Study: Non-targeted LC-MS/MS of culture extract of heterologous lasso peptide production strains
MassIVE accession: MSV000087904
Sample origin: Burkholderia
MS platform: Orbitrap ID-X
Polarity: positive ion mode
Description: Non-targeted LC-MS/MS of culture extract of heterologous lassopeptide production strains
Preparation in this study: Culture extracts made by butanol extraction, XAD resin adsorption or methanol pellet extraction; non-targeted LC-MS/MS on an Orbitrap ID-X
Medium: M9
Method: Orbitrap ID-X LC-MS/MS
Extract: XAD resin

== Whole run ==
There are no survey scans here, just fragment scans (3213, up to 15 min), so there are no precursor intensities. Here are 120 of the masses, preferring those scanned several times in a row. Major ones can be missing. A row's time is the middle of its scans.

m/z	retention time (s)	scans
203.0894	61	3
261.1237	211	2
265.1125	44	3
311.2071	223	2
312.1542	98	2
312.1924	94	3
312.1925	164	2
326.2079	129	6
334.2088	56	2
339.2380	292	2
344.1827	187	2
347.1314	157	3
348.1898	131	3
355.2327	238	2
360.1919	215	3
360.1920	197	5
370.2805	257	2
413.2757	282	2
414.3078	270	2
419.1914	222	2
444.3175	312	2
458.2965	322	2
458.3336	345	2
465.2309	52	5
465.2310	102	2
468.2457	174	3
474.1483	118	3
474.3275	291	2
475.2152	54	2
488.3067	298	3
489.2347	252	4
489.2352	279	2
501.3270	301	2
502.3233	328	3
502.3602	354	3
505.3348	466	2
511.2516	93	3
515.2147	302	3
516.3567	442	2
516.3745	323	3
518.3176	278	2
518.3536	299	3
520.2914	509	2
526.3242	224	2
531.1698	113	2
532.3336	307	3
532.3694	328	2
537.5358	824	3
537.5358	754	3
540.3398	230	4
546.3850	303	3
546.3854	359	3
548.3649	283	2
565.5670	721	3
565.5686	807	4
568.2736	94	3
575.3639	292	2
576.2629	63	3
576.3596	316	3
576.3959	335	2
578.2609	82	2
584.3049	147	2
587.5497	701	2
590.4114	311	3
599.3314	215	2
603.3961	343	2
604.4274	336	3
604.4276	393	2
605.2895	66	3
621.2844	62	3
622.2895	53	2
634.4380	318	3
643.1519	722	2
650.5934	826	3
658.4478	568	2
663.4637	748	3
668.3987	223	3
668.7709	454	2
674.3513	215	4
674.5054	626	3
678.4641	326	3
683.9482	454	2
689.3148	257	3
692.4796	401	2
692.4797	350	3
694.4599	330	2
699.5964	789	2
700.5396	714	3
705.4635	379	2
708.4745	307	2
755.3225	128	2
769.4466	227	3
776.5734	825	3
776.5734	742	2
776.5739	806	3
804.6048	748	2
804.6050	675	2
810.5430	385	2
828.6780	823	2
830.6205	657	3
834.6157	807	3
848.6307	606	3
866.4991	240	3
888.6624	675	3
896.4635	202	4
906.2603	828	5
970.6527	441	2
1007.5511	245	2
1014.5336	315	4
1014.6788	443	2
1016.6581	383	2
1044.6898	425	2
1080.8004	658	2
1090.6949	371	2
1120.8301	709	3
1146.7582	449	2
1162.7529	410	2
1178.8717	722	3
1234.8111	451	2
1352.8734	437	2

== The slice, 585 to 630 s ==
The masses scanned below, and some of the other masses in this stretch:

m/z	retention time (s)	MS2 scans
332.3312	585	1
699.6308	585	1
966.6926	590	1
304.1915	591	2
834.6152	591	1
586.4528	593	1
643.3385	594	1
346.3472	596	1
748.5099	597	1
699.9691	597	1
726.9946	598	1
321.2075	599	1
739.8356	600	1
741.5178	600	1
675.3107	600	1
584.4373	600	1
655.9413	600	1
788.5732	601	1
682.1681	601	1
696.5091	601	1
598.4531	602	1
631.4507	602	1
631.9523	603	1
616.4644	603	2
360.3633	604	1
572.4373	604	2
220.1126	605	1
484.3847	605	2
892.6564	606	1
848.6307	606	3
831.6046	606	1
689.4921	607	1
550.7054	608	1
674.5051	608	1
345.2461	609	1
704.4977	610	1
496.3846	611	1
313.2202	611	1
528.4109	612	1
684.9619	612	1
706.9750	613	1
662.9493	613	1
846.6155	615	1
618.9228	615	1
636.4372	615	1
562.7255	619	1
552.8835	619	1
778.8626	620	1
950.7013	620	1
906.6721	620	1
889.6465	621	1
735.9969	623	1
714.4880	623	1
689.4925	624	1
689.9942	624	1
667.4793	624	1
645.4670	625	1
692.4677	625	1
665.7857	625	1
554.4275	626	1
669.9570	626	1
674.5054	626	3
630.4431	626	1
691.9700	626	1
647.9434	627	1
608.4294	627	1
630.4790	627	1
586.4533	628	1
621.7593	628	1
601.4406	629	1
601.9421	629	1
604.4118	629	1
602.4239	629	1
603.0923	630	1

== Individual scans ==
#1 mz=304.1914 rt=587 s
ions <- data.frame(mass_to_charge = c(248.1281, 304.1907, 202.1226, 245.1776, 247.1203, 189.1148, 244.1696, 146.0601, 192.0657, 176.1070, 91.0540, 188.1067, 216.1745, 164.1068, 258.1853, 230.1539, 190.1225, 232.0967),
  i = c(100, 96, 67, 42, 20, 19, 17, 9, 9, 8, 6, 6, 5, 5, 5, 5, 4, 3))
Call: Composition C18H26NO3+; not identified further. Estimated probability 1.00.
Fragment ions: m/z 304.1907 precursor; m/z 258.1853 C17H24NO+; m/z 248.1281 C14H18NO3+; m/z 247.1203 C14H17NO3+•; m/z 245.1776 C16H23NO+•; m/z 244.1696 C16H22NO+; m/z 230.1539 C15H20NO+; m/z 216.1745 C15H22N+; m/z 202.1226 C13H16NO+; m/z 192.0657 C10H10NO3+; m/z 189.1148 C12H15NO+•; m/z 188.1067 C12H14NO+; m/z 176.1070 C11H14NO+; m/z 164.1068 C10H14NO+; m/z 146.0601 C9H8NO+; m/z 91.0540 C7H7+

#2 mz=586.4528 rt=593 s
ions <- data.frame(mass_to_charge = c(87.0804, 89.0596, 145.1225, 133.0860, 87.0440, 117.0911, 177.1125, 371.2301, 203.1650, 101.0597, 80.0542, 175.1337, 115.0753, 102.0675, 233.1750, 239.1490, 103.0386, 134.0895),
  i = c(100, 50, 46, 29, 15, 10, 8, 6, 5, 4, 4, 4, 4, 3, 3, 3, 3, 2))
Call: C29H64NO10+; most likely C29H60O10 as [M+NH4]+. No structure assigned. Estimated probability 0.89.
Fragment ions: m/z 203.1650 C11H23O3+; m/z 145.1225 C8H17O2+; m/z 117.0911 C6H13O2+; m/z 89.0596 C4H9O2+; m/z 87.0804 C5H11O+; m/z 87.0440 C4H7O2+

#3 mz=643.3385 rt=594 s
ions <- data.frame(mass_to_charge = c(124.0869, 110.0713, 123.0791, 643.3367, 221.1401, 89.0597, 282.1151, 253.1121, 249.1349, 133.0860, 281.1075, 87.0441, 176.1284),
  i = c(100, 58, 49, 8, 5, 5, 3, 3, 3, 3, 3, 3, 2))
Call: Small ions: 124.0869 C6H10N3+, 110.0713 C5H8N3+, 89.0597 C4H9O2+. Possible markers: 110.0713 (histidine immonium). Candidate ion formulas, none certain: C30H51N4O9S+ 0.27.

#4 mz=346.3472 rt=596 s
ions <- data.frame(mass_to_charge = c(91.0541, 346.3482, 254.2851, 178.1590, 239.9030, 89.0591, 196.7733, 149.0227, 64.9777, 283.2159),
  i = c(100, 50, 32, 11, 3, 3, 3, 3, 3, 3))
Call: Composition C24H44N+; not identified further. Estimated probability 1.00. Class: Benzene and substituted derivatives.
Candidates, with the chance of each: benzyl-dimethyl-pentadecylazanium, CCCCCCCCCCCCCCC[N+](C)(C)Cc1ccccc1 as [M]+ (0.39); N-benzylheptadecan-1-amine, CCCCCCCCCCCCCCCCCNCc1ccccc1 as [M+H]+ (0.10); N-benzyl-N-methylhexadecan-1-amine, CCCCCCCCCCCCCCCCN(C)Cc1ccccc1 as [M+H]+ (0.03); not listed (0.48)
Fragment ions: m/z 346.3482 precursor; m/z 254.2851 C17H36N+; m/z 178.1590 C12H20N+; m/z 91.0541 C7H7+

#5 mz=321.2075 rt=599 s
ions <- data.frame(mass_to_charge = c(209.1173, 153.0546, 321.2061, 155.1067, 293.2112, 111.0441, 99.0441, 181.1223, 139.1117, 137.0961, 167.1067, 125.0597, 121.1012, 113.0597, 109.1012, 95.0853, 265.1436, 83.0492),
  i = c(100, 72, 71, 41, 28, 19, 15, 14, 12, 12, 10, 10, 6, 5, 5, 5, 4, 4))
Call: C19H29O4+; most likely C19H28O4 as [M+H]+. No structure assigned. Estimated probability 0.91.
Fragment ions: m/z 321.2061 precursor; m/z 293.2112 C18H29O3+; m/z 265.1436 C15H21O4+; m/z 209.1173 C12H17O3+; m/z 181.1223 C11H17O2+; m/z 167.1067 C10H15O2+; m/z 155.1067 C9H15O2+; m/z 153.0546 C8H9O3+; m/z 139.1117 C9H15O+; m/z 137.0961 C9H13O+; m/z 125.0597 C7H9O2+; m/z 121.1012 C9H13+; m/z 113.0597 C6H9O2+; m/z 111.0441 C6H7O2+; m/z 109.1012 C8H13+; m/z 99.0441 C5H7O2+; m/z 95.0853 C7H11+

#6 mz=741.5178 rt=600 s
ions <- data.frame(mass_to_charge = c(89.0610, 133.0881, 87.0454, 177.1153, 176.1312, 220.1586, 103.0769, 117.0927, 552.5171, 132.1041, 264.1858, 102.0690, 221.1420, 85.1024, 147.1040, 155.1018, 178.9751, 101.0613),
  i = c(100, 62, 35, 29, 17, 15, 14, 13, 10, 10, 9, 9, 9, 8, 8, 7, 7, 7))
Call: Ion formula probably C42H69N4O7+. This spectrum alone may not be enough to confirm it.

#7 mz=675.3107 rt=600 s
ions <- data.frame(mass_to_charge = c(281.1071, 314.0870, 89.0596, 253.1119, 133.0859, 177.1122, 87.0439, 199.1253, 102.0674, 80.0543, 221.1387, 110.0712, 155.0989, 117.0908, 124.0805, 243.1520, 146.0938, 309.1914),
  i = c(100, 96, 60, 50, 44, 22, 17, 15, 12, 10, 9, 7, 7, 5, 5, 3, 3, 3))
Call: Small ions: 117.0908 C6H13O2+, 110.0712 C5H8N3+, 89.0596 C4H9O2+, 87.0439 C4H7O2+. Possible markers: 89.0596 (polyethylene glycol unit).

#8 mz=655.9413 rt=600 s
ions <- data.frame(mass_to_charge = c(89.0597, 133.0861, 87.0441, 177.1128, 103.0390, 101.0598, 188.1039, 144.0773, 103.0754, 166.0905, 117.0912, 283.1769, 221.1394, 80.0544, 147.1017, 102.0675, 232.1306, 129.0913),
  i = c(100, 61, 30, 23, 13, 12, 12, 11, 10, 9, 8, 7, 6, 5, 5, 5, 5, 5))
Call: Small ions: 147.1017 C7H15O3+, 144.0773 C5H10N3O2+, 117.0912 C6H13O2+, 103.0754 C5H11O2+, 103.0390 C4H7O3+, 101.0598 C5H9O2+, 89.0597 C4H9O2+, 87.0441 C4H7O2+. Possible markers: 89.0597 (polyethylene glycol unit).

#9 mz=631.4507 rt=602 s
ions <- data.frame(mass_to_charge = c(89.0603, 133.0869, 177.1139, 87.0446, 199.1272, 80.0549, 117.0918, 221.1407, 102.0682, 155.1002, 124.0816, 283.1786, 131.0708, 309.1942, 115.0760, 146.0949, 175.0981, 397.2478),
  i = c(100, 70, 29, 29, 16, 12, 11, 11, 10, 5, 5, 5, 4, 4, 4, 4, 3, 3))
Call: Small ions: 89.0603 C4H9O2+, 87.0446 C4H7O2+. Possible markers: 89.0603 (polyethylene glycol unit).

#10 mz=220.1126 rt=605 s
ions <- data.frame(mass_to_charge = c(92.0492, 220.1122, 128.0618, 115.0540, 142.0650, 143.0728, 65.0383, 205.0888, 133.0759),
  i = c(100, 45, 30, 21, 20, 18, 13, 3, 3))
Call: Likely N-phenyl-2H-naphthalen-1-imine, C1=Cc2ccccc2C(=Nc2ccccc2)C1 (C16H13N, [M+H]+). Estimated probability 0.70. Class: Naphthalenes.
Candidates for C16H13N [M+H]+, with the chance of each: N-phenyl-2H-naphthalen-1-imine, C1=Cc2ccccc2C(=Nc2ccccc2)C1 (0.70); N-phenyl-1H-naphthalen-2-imine, C1=Cc2ccccc2CC1=Nc1ccccc1 (0.06); not listed (0.24)
Fragment ions: m/z 220.1122 precursor; m/z 143.0728 C10H9N+•; m/z 142.0650 C10H8N+ (piece *N=C1CC=Cc2ccccc21); m/z 128.0618 C10H8+•; m/z 115.0540 C9H7+; m/z 92.0492 C6H6N+; m/z 65.0383 C5H5+

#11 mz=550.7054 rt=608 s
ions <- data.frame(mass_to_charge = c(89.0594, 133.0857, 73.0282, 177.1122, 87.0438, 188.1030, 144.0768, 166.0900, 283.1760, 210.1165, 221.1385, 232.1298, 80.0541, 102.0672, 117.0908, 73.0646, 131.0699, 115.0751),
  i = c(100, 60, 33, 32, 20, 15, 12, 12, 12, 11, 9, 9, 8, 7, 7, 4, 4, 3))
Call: Small ions: 144.0768 C5H10N3O2+, 117.0908 C6H13O2+, 89.0594 C4H9O2+, 87.0438 C4H7O2+, 73.0282 C3H5O2+. Possible markers: 89.0594 (polyethylene glycol unit).

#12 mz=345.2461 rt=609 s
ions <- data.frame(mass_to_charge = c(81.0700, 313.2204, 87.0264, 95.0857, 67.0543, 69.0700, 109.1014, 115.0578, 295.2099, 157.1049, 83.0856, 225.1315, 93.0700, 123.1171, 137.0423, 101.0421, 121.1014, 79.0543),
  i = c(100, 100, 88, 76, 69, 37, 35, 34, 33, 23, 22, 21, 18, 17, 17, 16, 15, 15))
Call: Neutral losses: CH4O to 313.2204. Small ions: 123.1171 C9H15+, 121.1014 C9H13+, 109.1014 C8H13+, 95.0857 C7H11+, 93.0700 C7H9+, 83.0856 C6H11+, 81.0700 C6H9+, 79.0543 C6H7+, 69.0700 C5H9+, 67.0543 C5H7+. Candidate ion formulas, none certain: C19H37O3S+ 0.39.

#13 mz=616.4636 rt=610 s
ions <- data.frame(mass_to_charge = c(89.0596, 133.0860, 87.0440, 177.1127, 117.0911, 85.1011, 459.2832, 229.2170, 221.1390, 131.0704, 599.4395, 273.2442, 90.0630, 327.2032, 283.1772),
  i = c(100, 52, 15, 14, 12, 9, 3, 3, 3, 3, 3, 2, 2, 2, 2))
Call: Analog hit: Polidocanol | CCCCCCCCCCCCOCCOCCOCCOCCOCCOCCOCCOCCOCCO | [M+NH4]+ | delta +15.9949 | +O. 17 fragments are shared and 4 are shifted. Formula C30H62O11, [M+NH4]+. Most simply an extra oxygen (hydroxylated or oxidized form), position undetermined. The link is tentative.
Fragment ions: m/z 229.2170 C14H29O2+; m/z 221.1390 C10H21O5+; m/z 131.0704 C6H11O3+; m/z 117.0911 C6H13O2+; m/z 89.0596 C4H9O2+; m/z 87.0440 C4H7O2+; m/z 85.1011 C6H13+

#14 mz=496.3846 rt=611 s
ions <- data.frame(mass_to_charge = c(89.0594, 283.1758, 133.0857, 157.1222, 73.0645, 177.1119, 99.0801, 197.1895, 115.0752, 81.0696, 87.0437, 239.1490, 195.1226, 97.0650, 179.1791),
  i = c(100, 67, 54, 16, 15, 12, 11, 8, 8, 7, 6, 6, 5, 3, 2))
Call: C25H54NO8+; most likely C25H50O8 as [M+NH4]+. No structure assigned. Estimated probability 0.91.
Fragment ions: m/z 283.1758 C12H27O7+; m/z 239.1490 C10H23O6+; m/z 197.1895 C13H25O+; m/z 195.1226 C8H19O5+; m/z 157.1222 C9H17O2+; m/z 115.0752 C6H11O2+; m/z 99.0801 C6H11O+; m/z 89.0594 C4H9O2+; m/z 87.0437 C4H7O2+; m/z 81.0696 C6H9+; m/z 73.0645 C4H9O+

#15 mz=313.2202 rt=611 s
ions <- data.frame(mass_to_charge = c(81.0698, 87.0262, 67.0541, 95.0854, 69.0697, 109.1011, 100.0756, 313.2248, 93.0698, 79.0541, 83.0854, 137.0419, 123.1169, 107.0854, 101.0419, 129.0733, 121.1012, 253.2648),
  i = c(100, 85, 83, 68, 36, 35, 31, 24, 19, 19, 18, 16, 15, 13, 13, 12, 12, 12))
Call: Small ions: 123.1169 C9H15+, 121.1012 C9H13+, 109.1011 C8H13+, 107.0854 C8H11+, 100.0756 C5H10NO+, 95.0854 C7H11+, 93.0698 C7H9+, 83.0854 C6H11+, 81.0698 C6H9+, 79.0541 C6H7+, 69.0697 C5H9+, 67.0541 C5H7+.

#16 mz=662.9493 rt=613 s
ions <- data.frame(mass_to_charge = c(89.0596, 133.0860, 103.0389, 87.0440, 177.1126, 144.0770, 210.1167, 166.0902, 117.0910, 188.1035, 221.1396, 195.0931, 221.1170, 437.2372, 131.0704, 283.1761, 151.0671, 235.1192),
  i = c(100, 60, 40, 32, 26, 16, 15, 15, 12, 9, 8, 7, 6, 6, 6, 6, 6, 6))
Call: Small ions: 144.0770 C5H10N3O2+, 131.0704 C6H11O3+, 117.0910 C6H13O2+, 103.0389 C4H7O3+, 89.0596 C4H9O2+, 87.0440 C4H7O2+. Possible markers: 89.0596 (polyethylene glycol unit).

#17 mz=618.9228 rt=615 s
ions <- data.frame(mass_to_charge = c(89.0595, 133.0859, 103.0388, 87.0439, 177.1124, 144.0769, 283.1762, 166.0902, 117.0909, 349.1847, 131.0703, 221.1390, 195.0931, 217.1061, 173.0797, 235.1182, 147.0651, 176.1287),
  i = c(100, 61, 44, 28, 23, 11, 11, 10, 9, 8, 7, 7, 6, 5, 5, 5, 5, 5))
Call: Small ions: 144.0769 C5H10N3O2+, 131.0703 C6H11O3+, 117.0909 C6H13O2+, 103.0388 C4H7O3+, 89.0595 C4H9O2+, 87.0439 C4H7O2+. Possible markers: 89.0595 (polyethylene glycol unit).

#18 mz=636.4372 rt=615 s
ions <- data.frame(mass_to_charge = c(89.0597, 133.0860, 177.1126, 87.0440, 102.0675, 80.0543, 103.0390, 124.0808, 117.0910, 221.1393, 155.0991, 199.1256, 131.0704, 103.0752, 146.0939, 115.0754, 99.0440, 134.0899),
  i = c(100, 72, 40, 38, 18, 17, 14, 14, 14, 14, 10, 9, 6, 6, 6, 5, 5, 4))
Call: Small ions: 131.0704 C6H11O3+, 117.0910 C6H13O2+, 115.0754 C6H11O2+, 103.0752 C5H11O2+, 103.0390 C4H7O3+, 89.0597 C4H9O2+, 87.0440 C4H7O2+. Possible markers: 89.0597 (polyethylene glycol unit).

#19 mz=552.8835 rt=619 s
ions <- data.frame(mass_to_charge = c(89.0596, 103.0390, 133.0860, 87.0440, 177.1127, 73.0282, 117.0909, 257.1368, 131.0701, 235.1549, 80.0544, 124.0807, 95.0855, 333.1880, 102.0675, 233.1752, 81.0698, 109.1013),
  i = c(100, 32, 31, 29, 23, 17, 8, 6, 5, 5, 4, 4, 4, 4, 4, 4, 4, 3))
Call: Small ions: 117.0909 C6H13O2+, 103.0390 C4H7O3+, 89.0596 C4H9O2+, 87.0440 C4H7O2+, 73.0282 C3H5O2+. Possible markers: 89.0596 (polyethylene glycol unit).

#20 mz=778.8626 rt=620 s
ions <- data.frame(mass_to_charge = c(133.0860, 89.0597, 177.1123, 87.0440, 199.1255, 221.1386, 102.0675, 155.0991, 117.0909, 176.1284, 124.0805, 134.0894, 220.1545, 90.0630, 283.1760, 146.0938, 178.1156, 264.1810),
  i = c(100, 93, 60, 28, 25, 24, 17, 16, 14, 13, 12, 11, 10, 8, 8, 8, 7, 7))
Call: Small ions: 117.0909 C6H13O2+, 89.0597 C4H9O2+, 87.0440 C4H7O2+. Possible markers: 89.0597 (polyethylene glycol unit).

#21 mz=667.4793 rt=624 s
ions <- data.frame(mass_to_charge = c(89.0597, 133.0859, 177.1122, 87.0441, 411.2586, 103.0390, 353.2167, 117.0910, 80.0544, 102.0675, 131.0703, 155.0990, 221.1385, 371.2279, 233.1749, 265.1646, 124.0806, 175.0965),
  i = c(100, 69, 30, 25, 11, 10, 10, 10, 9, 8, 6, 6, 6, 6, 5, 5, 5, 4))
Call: Candidate ion formulas, none certain: C38H67O9+ 0.83. The first would be C38H66O9 as [M+H]+. If C38H67O9+: peaks explained: 411.2586 C19H39O9+, 371.2279 C16H35O9+, 353.2167 C16H33O8+, 265.1646 C12H25O6+, 233.1749 C12H25O4+, 175.0965 C8H15O4+, 131.0703 C6H11O3+, 117.0910 C6H13O2+, 103.0390 C4H7O3+, 87.0441 C4H7O2+.

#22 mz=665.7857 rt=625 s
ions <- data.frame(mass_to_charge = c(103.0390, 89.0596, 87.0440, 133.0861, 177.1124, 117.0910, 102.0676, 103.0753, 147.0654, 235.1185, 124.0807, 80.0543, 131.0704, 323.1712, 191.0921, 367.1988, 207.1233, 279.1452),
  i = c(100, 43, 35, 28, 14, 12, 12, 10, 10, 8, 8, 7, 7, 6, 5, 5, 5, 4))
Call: Small ions: 147.0654 C6H11O4+, 131.0704 C6H11O3+, 117.0910 C6H13O2+, 103.0753 C5H11O2+, 103.0390 C4H7O3+, 89.0596 C4H9O2+, 87.0440 C4H7O2+. Possible markers: 89.0596 (polyethylene glycol unit).

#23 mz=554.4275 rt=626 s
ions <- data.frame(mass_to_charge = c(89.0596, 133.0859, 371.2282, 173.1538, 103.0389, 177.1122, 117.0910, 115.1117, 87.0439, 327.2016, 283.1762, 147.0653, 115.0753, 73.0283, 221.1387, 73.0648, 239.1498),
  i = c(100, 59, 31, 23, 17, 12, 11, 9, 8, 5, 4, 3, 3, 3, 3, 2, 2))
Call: C28H60NO9+; most likely C28H56O9 as [M+NH4]+. No structure assigned. Estimated probability 0.91. Class: Organooxygen compounds.
Candidates for C28H56O9 [M+NH4]+, with the chance of each: CCCCCCC=CCCCCOCCOCCOCCOCCOCCOCCOCCOCCO (0.27); OCCOCCOCCOCCOCCOCCOCCOCCOC1CCCCCCCCCCC1 (in silico) (0.09); not listed (0.64)
Fragment ions: m/z 371.2282 C16H35O9+; m/z 327.2016 C14H31O8+; m/z 173.1538 C10H21O2+; m/z 117.0910 C6H13O2+; m/z 115.1117 C7H15O+; m/z 103.0389 C4H7O3+; m/z 89.0596 C4H9O2+; m/z 87.0439 C4H7O2+

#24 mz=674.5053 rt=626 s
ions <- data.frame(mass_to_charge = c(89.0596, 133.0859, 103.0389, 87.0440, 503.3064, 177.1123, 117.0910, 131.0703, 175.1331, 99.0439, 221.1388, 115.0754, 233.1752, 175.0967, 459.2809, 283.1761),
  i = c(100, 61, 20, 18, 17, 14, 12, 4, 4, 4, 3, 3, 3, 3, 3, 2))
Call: C33H72NO12+; most likely C33H68O12 as [M+NH4]+. No structure assigned. Estimated probability 0.94. Class: Organooxygen compounds.
Candidates for C33H68O12 [M+NH4]+, with the chance of each: CCCCCCCCCCCOCCOCCOCCOCCOCCOCCOCCOCCOCCOCCOCCO (0.26); CCCCCCCCCC(C)OCCOCCOCCOCCOCCOCCOCCOCCOCCOCCOCCO (in silico) (0.04); not listed (0.70)
Fragment ions: m/z 503.3064 C22H47O12+; m/z 175.1331 C9H19O3+; m/z 131.0703 C6H11O3+; m/z 117.0910 C6H13O2+; m/z 103.0389 C4H7O3+; m/z 89.0596 C4H9O2+; m/z 87.0440 C4H7O2+

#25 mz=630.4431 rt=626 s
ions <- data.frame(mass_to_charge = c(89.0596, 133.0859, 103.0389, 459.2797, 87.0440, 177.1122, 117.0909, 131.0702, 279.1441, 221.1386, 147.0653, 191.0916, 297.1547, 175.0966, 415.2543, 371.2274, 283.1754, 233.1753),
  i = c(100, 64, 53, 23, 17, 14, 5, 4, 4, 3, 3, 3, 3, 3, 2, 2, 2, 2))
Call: [M+NH4]+ of C30H60O12; a weak lead is CCCCCCCCCCOCCOCCOCCOCCOCCOCCOCCOCCOCCOCC(=O)O or something close to it. Estimated probability 0.51.
Candidates for C30H60O12 [M+NH4]+, with the chance of each: CCCCCCCCCCOCCOCCOCCOCCOCCOCCOCCOCCOCCOCC(=O)O (0.49); not listed (0.51)
Fragment ions: m/z 459.2797 C20H43O11+; m/z 131.0702 C6H11O3+; m/z 117.0909 C6H13O2+; m/z 103.0389 C4H7O3+; m/z 89.0596 C4H9O2+; m/z 87.0440 C4H7O2+

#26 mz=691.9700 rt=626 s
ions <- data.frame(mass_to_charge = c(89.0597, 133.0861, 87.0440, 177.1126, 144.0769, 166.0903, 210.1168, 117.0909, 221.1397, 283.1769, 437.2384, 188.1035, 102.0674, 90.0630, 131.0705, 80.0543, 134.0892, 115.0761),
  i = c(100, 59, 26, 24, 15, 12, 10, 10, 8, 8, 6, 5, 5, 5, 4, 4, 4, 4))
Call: Small ions: 144.0769 C5H10N3O2+, 117.0909 C6H13O2+, 89.0597 C4H9O2+, 87.0440 C4H7O2+. Possible markers: 89.0597 (polyethylene glycol unit).

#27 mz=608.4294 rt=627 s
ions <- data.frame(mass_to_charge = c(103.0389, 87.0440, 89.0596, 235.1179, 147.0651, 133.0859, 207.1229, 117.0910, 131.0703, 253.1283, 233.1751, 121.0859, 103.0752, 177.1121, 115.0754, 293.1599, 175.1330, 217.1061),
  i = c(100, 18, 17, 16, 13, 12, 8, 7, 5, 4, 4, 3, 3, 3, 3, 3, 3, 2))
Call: Candidate ion formulas, none certain: C31H63NO8P+ 0.67. The first would be C31H62NO8P as [M+H]+. If C31H63NO8P+: peaks explained: 207.1229 C9H19O5+, 147.0651 C6H11O4+, 131.0703 C6H11O3+, 117.0910 C6H13O2+, 103.0389 C4H7O3+, 87.0440 C4H7O2+.

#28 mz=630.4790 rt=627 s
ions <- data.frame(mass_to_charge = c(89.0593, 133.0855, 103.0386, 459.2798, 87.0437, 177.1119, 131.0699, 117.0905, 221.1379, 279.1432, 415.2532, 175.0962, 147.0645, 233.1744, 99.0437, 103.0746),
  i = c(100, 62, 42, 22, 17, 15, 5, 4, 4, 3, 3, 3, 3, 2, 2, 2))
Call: C31H68NO11+; most likely C31H64O11 as [M+NH4]+. No structure assigned. Estimated probability 0.96.
Candidates for C31H64O11 [M+NH4]+, with the chance of each: CCCCCCCCCCCOCCOCCOCCOCCOCCOCCOCCOCCOCCOCCO (0.13); CCCCCCCCCC(C)OCCOCCOCCOCCOCCOCCOCCOCCOCCOCCO (in silico) (0.03); not listed (0.84)
Fragment ions: m/z 459.2798 C20H43O11+; m/z 131.0699 C6H11O3+; m/z 117.0905 C6H13O2+; m/z 103.0386 C4H7O3+; m/z 89.0593 C4H9O2+; m/z 87.0437 C4H7O2+

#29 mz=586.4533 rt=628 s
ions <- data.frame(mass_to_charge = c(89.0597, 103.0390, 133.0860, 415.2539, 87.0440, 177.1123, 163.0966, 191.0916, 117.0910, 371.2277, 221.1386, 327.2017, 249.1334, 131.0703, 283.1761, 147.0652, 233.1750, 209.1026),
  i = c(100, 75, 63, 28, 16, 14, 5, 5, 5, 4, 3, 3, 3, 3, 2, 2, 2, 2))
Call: C29H64NO10+; most likely C29H60O10 as [M+NH4]+. No structure assigned. Estimated probability 0.93. Class: Organooxygen compounds.
Candidates for C29H60O10 [M+NH4]+, with the chance of each: CCCCCCCCCCCOCCOCCOCCOCCOCCOCCOCCOCCOCCO (0.17); CCCCCCCCCC(C)OCCOCCOCCOCCOCCOCCOCCOCCOCCO (in silico) (0.05); not listed (0.78)
Fragment ions: m/z 415.2539 C18H39O10+; m/z 371.2277 C16H35O9+; m/z 191.0916 C8H15O5+; m/z 163.0966 C7H15O4+; m/z 117.0910 C6H13O2+; m/z 103.0390 C4H7O3+; m/z 89.0597 C4H9O2+; m/z 87.0440 C4H7O2+

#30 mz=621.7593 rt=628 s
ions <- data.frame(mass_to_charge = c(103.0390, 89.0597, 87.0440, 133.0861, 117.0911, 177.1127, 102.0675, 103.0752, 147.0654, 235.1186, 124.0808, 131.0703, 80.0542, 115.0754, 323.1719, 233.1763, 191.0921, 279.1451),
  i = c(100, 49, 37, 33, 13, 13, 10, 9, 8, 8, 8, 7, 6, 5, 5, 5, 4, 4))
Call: Small ions: 147.0654 C6H11O4+, 131.0703 C6H11O3+, 117.0911 C6H13O2+, 115.0754 C6H11O2+, 103.0752 C5H11O2+, 103.0390 C4H7O3+, 89.0597 C4H9O2+, 87.0440 C4H7O2+. Possible markers: 89.0597 (polyethylene glycol unit).

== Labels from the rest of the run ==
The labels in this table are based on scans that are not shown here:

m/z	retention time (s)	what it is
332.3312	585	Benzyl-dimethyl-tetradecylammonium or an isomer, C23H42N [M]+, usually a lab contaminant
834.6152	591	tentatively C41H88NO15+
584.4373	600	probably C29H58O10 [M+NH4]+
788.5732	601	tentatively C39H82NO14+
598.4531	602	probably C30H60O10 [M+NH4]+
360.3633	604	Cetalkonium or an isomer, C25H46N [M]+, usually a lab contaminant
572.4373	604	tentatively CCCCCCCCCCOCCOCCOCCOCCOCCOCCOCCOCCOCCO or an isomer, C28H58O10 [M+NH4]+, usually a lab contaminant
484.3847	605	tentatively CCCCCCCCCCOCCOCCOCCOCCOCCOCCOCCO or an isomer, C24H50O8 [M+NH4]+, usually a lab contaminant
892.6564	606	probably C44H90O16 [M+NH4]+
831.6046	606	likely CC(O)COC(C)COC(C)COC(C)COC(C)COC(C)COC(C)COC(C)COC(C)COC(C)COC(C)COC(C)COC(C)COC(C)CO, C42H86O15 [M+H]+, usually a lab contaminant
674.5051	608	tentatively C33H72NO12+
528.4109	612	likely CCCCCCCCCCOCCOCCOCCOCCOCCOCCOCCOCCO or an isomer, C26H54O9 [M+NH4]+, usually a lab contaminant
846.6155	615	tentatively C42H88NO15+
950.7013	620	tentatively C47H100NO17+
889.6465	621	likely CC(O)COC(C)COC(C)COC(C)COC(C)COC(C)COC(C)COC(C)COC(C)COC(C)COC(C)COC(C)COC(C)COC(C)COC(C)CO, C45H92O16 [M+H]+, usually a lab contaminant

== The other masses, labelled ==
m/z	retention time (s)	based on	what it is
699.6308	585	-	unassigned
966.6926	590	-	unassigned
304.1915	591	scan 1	C18H26NO3+
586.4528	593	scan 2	probably C29H60O10 [M+NH4]+
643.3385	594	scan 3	unassigned
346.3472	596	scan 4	C24H44N+
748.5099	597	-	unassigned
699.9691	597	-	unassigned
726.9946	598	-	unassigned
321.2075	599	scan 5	probably C19H28O4 [M+H]+
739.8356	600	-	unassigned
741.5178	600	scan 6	tentatively C42H69N4O7+
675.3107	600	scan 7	unassigned
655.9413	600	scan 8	unassigned
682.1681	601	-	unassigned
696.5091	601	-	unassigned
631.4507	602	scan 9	unassigned
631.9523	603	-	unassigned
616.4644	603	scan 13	probably C30H62O11 [M+NH4]+
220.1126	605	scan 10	likely N-phenyl-2H-naphthalen-1-imine, C16H13N [M+H]+
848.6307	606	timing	probably [M+NH4]+ of the molecule that gives 831.6046 (C42H86O15), usually a lab contaminant
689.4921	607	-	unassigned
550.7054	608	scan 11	unassigned
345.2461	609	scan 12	unassigned
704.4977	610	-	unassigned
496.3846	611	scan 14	probably C25H50O8 [M+NH4]+
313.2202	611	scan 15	unassigned
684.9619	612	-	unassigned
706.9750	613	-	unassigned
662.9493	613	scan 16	unassigned
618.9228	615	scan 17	unassigned
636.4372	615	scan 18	unassigned
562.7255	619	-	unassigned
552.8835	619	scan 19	unassigned
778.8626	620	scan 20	unassigned
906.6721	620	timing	probably [M+NH4]+ of the molecule that gives 889.6465 (C45H92O16), usually a lab contaminant
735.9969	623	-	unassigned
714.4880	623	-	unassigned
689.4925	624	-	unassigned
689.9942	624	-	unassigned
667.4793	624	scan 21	unassigned
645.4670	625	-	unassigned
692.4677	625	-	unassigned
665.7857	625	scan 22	unassigned
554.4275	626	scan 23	probably C28H56O9 [M+NH4]+
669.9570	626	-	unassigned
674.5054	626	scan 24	probably C33H68O12 [M+NH4]+
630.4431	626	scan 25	tentatively CCCCCCCCCCOCCOCCOCCOCCOCCOCCOCCOCCOCCOCC(=O)O or an isomer, C30H60O12 [M+NH4]+, usually a lab contaminant
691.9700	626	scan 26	unassigned
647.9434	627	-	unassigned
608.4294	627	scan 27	unassigned
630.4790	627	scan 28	probably C31H64O11 [M+NH4]+
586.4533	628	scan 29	probably C29H60O10 [M+NH4]+
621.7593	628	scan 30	unassigned
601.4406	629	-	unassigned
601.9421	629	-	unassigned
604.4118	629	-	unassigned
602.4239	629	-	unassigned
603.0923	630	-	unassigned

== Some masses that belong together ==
- At 606 s, 2 masses probably come from one molecule, likely CC(O)COC(C)COC(C)COC(C)COC(C)COC(C)COC(C)COC(C)COC(C)COC(C)COC(C)COC(C)COC(C)COC(C)CO (C42H86O15), usually a lab contaminant: 831.6046 [M+H]+ and 848.6307 [M+NH4]+.
- At 621 s, 2 masses probably come from one molecule, likely CC(O)COC(C)COC(C)COC(C)COC(C)COC(C)COC(C)COC(C)COC(C)COC(C)COC(C)COC(C)COC(C)COC(C)COC(C)CO (C45H92O16), usually a lab contaminant: 889.6465 [M+H]+ and 906.6721 [M+NH4]+.